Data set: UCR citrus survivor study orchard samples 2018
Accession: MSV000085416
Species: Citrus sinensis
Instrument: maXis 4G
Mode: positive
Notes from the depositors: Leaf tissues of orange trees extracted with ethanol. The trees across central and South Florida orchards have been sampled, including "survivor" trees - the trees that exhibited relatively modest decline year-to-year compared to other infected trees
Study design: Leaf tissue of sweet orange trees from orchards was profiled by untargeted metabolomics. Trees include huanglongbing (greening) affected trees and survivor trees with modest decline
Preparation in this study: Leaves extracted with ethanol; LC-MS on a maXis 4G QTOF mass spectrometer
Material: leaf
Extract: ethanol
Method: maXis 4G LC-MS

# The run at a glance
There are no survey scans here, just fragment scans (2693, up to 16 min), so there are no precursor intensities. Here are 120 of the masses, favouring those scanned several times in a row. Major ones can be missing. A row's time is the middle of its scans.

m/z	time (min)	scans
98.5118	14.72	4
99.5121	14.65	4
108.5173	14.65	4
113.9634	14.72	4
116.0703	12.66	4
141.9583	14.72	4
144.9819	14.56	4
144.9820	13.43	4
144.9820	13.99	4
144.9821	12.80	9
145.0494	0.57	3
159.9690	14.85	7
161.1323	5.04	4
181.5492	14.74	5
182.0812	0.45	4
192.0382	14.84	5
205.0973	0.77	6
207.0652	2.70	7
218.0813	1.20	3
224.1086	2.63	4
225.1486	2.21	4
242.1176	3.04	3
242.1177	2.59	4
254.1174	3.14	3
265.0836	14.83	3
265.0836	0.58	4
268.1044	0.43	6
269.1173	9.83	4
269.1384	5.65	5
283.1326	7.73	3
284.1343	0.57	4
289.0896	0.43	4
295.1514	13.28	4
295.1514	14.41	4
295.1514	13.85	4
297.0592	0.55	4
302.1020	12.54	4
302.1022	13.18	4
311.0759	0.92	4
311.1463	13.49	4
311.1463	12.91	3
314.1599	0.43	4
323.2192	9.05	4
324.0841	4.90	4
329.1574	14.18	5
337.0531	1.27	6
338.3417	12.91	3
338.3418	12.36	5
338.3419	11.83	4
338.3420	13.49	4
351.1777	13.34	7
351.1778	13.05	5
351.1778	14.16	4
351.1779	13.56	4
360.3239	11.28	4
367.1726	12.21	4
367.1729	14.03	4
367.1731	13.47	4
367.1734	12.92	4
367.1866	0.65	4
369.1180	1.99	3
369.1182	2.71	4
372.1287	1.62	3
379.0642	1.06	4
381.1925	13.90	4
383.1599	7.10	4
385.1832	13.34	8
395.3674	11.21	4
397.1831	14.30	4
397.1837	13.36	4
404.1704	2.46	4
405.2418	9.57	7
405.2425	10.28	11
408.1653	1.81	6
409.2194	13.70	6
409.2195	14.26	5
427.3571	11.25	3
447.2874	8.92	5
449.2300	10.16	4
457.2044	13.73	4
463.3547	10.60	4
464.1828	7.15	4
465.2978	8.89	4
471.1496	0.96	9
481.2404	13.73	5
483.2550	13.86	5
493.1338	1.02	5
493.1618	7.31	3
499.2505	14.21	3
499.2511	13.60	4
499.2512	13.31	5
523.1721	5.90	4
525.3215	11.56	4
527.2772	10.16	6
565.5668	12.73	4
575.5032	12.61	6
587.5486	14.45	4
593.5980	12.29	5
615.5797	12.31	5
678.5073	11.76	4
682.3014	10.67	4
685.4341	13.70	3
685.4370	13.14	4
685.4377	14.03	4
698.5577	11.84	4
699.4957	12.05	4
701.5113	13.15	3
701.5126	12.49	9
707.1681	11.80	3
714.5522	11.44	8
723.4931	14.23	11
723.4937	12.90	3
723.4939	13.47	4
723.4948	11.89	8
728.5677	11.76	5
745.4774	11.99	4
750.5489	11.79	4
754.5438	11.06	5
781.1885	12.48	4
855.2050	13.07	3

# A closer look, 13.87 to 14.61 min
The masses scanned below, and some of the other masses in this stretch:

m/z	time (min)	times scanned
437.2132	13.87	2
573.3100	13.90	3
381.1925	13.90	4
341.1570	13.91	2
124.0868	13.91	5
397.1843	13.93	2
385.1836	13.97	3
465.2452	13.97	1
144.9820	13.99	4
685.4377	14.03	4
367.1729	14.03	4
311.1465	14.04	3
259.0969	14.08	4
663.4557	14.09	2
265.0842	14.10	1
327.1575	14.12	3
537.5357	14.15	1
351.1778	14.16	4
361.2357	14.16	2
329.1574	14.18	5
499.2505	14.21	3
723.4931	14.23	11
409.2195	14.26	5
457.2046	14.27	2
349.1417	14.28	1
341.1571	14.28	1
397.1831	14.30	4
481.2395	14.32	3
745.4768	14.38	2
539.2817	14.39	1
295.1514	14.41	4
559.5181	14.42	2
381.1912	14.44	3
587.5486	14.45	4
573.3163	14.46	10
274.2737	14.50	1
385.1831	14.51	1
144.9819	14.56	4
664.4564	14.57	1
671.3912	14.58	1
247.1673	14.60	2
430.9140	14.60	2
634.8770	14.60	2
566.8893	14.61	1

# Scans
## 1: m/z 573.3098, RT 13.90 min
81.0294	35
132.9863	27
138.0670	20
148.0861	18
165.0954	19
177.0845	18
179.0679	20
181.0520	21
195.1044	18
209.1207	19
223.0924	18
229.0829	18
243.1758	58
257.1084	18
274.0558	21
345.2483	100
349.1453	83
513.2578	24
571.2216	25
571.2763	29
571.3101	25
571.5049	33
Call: Fragments with one fitting formula: 148.0861 C8H10N3+. No confident formula. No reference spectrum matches.

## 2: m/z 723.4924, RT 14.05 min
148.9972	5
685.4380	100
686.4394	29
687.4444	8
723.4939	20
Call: Tentative composition C39H73NaO8P+. Much of the strong signal is not assigned to this ion.

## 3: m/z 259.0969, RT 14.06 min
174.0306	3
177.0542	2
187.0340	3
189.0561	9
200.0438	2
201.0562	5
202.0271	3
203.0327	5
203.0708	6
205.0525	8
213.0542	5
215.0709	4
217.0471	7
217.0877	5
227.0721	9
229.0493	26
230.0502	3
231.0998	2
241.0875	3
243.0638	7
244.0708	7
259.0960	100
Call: Precursor loses C2H6O to 213.0542. Ion formula C15H15O4+; adduct and structure open. A better scan would help confirm this.

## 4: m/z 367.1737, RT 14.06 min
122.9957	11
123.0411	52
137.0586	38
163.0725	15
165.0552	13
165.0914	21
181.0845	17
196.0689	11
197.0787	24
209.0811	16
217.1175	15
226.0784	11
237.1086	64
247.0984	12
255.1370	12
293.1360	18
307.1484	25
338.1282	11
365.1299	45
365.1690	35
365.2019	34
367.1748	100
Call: Tentative composition C18H24N4NaO3+. Estimated probability 0.58.
Structure candidates for C18H24N4O3 [M+Na]+, most likely first: O=[N+]([O-])C1=CC=C2C(=NC3(CCCCC3)N2O)C1=NC1CCCCC1: 0.41; other: 0.59

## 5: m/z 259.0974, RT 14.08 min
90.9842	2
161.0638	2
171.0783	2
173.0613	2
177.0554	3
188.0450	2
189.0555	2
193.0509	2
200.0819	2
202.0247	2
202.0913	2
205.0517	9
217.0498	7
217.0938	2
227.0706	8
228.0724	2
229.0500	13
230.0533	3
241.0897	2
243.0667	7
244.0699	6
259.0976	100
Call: Precursor loses CH4O to 227.0706, C3H6 to 217.0498. Ion formula C15H15O4+; adduct and structure open. A better scan would help confirm this.

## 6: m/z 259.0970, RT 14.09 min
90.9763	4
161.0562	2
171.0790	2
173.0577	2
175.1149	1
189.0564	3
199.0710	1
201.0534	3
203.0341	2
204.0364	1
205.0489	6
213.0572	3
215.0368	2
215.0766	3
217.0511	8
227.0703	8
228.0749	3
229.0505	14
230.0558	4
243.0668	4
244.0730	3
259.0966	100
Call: Precursor loses CH4O to 227.0703, C4H8 to 203.0341. Ion formula C15H15O4+; adduct and structure open. A better scan would help confirm this.

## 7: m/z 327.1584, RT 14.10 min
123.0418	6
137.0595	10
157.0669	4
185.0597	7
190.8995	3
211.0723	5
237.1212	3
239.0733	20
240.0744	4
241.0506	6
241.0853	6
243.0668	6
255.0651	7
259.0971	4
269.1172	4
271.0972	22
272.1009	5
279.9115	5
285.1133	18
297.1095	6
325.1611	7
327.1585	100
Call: Ion C20H23O4+, likely [M+H]+ of C20H22O4; structure open.

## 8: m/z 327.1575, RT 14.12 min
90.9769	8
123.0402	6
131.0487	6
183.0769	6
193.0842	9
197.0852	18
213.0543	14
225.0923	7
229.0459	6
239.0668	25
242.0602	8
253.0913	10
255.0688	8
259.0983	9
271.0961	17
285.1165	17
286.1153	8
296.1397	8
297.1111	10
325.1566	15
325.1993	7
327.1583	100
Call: Tentative composition C20H23O4+. A better scan would help confirm this.

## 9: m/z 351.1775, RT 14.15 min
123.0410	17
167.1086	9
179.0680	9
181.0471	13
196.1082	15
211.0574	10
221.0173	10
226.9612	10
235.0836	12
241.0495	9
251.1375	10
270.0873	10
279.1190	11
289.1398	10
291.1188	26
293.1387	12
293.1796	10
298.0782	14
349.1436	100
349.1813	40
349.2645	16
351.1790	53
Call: Tentative composition C17H28NaO6+. The call may need more than this one scan. Much of the strong signal is not assigned to this ion.

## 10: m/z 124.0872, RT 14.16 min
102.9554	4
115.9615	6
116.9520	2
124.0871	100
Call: Ion formula C6H10N3+; adduct and structure open. A better scan would help confirm this.

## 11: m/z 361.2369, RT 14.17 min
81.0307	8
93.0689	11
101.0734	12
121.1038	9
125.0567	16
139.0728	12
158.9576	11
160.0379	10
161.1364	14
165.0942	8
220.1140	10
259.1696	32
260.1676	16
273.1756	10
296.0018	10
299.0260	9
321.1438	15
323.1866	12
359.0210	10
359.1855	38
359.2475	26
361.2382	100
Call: Tentative composition C22H33O4+.

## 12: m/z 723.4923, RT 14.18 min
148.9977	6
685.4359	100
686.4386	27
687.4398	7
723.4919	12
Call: Tentative composition C39H73NaO8P+. Much of the strong signal is not assigned to this ion.

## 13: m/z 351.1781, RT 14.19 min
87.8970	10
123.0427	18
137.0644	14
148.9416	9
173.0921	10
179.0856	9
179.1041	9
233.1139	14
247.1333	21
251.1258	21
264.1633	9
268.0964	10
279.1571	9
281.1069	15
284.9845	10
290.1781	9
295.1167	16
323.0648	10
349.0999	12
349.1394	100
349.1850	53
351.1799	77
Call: Fragments with one fitting formula: 173.0921 C7H13N2O3+. No confident formula. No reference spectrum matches.

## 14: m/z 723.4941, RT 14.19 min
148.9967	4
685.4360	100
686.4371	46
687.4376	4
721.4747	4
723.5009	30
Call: Tentative composition C39H73NaO8P+. Much of the strong signal is not assigned to this ion.

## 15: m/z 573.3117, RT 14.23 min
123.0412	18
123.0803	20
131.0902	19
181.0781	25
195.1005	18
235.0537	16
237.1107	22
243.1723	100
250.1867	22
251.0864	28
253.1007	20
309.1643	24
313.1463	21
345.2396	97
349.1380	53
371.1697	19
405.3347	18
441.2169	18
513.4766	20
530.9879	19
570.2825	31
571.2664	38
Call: Fragments with one fitting formula: 123.0803 C8H11O+. No confident formula. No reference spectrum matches.

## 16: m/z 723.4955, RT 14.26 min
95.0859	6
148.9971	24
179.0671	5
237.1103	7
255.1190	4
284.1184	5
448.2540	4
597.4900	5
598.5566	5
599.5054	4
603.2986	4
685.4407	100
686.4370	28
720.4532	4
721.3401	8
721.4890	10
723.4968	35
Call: Tentative composition C41H72O8P+. A better scan would help confirm this. Much of the strong signal is not assigned to this ion.

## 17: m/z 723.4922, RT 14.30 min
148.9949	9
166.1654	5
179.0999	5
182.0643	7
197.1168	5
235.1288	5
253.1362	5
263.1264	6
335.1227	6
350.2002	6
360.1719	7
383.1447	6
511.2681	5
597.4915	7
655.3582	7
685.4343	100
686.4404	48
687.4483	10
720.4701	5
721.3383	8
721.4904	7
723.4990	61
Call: Tentative composition C41H72O8P+. A better scan would help confirm this. Much of the strong signal is not assigned to this ion.

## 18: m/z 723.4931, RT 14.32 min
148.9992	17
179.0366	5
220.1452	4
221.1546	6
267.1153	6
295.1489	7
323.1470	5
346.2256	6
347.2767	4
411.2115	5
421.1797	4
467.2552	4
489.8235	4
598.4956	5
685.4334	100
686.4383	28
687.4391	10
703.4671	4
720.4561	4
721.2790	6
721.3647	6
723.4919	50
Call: Tentative composition C41H72O8P+. A better scan would help confirm this. Much of the strong signal is not assigned to this ion.

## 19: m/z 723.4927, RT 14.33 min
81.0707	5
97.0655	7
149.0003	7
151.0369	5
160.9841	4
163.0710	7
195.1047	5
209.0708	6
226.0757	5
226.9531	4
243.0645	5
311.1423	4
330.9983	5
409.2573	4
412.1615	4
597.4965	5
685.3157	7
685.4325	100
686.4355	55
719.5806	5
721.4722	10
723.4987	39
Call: Tentative composition C41H72O8P+. A better scan would help confirm this. Much of the strong signal is not assigned to this ion.

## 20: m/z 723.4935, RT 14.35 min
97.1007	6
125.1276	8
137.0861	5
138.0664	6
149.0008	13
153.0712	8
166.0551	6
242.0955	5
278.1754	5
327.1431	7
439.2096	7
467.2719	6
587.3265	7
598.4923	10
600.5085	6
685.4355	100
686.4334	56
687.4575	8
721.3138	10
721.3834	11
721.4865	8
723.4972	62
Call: Tentative composition C41H72O8P+. A better scan would help confirm this. Much of the strong signal is not assigned to this ion.

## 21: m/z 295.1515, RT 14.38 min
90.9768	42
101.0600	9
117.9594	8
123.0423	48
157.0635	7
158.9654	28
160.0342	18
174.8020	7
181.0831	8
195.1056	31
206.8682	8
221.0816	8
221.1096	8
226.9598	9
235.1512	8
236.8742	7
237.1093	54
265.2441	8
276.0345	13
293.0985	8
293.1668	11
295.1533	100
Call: Reads as inorganic or metal-containing ion. A better scan would help confirm this. Estimated probability 0.78.

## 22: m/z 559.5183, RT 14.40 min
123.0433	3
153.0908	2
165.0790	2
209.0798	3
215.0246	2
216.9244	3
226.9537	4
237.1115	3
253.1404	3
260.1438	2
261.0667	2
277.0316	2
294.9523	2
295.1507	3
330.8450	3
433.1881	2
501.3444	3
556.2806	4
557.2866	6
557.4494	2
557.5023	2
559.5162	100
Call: Tentative composition C34H68N2NaO2+. This ion alone may not settle the call.

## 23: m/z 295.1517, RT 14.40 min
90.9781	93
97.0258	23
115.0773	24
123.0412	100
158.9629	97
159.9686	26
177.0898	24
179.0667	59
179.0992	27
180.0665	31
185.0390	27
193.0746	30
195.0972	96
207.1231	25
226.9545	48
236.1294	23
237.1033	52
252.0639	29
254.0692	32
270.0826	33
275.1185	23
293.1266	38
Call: Reads as inorganic or metal-containing ion. A better scan would help confirm this. Estimated probability 0.78.

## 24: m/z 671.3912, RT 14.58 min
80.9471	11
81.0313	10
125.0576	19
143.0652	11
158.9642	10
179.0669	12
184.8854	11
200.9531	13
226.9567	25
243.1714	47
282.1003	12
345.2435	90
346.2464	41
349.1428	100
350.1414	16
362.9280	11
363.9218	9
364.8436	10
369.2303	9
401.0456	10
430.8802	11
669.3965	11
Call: Tentatively COc1ccc(C23CCC(CN(C(=O)C4CCC(OC(=O)N5CC(O)C5)CC4)c4nccc(-c5cnn(C(C)C)c5)n4)(CC2)CC3)cc1C or a related isomer (C38H50N6O5, [M+H]+). Estimated probability 0.52.

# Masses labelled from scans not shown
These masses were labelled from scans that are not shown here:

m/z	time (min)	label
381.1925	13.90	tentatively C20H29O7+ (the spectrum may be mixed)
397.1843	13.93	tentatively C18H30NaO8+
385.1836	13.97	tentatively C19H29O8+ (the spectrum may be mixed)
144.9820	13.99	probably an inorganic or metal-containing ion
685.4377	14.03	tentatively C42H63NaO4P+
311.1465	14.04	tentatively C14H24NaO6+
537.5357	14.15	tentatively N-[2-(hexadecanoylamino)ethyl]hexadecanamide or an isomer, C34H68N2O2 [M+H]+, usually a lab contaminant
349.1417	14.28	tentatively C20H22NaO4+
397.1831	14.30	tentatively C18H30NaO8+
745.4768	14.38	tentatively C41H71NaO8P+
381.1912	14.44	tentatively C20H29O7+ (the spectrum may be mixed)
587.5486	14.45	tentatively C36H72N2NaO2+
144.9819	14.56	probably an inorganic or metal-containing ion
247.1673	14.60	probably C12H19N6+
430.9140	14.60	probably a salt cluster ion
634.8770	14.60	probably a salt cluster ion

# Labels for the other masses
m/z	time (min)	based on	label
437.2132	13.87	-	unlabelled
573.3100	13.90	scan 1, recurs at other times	unlabelled (perhaps background, or a peak's tail)
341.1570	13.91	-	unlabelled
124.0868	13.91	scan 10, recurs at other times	probably C6H10N3+ (perhaps background, or a peak's tail)
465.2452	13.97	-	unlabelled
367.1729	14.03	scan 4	tentatively C18H24N4NaO3+
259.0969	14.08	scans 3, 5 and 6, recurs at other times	probably C15H15O4+ (perhaps background, or a peak's tail)
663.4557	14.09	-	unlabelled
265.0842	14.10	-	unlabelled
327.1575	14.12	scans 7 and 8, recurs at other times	probably C20H22O4 [M+H]+ (perhaps background, or a peak's tail)
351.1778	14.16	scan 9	tentatively C17H28NaO6+ (the spectrum may be mixed)
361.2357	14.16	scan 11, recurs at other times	tentatively C22H33O4+ (perhaps background, or a peak's tail)
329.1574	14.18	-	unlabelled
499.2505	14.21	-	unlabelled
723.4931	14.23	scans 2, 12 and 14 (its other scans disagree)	tentatively C39H73NaO8P+ (the spectrum may be mixed)
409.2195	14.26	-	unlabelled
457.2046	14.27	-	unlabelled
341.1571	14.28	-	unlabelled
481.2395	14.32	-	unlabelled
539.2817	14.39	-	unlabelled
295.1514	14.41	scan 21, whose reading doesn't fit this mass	unlabelled
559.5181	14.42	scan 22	tentatively C34H68N2NaO2+
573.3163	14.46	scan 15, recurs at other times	unlabelled (perhaps background, or a peak's tail)
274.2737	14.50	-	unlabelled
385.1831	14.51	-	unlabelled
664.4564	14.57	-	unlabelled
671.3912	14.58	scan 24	tentatively COc1ccc(C23CCC(CN(C(=O)C4CCC(OC(=O)N5CC(O)C5)CC4)c4nccc(-c5cnn(C(C)C)c5)n4)(CC2)CC3)cc1C or an isomer, C38H50N6O5 [M+H]+
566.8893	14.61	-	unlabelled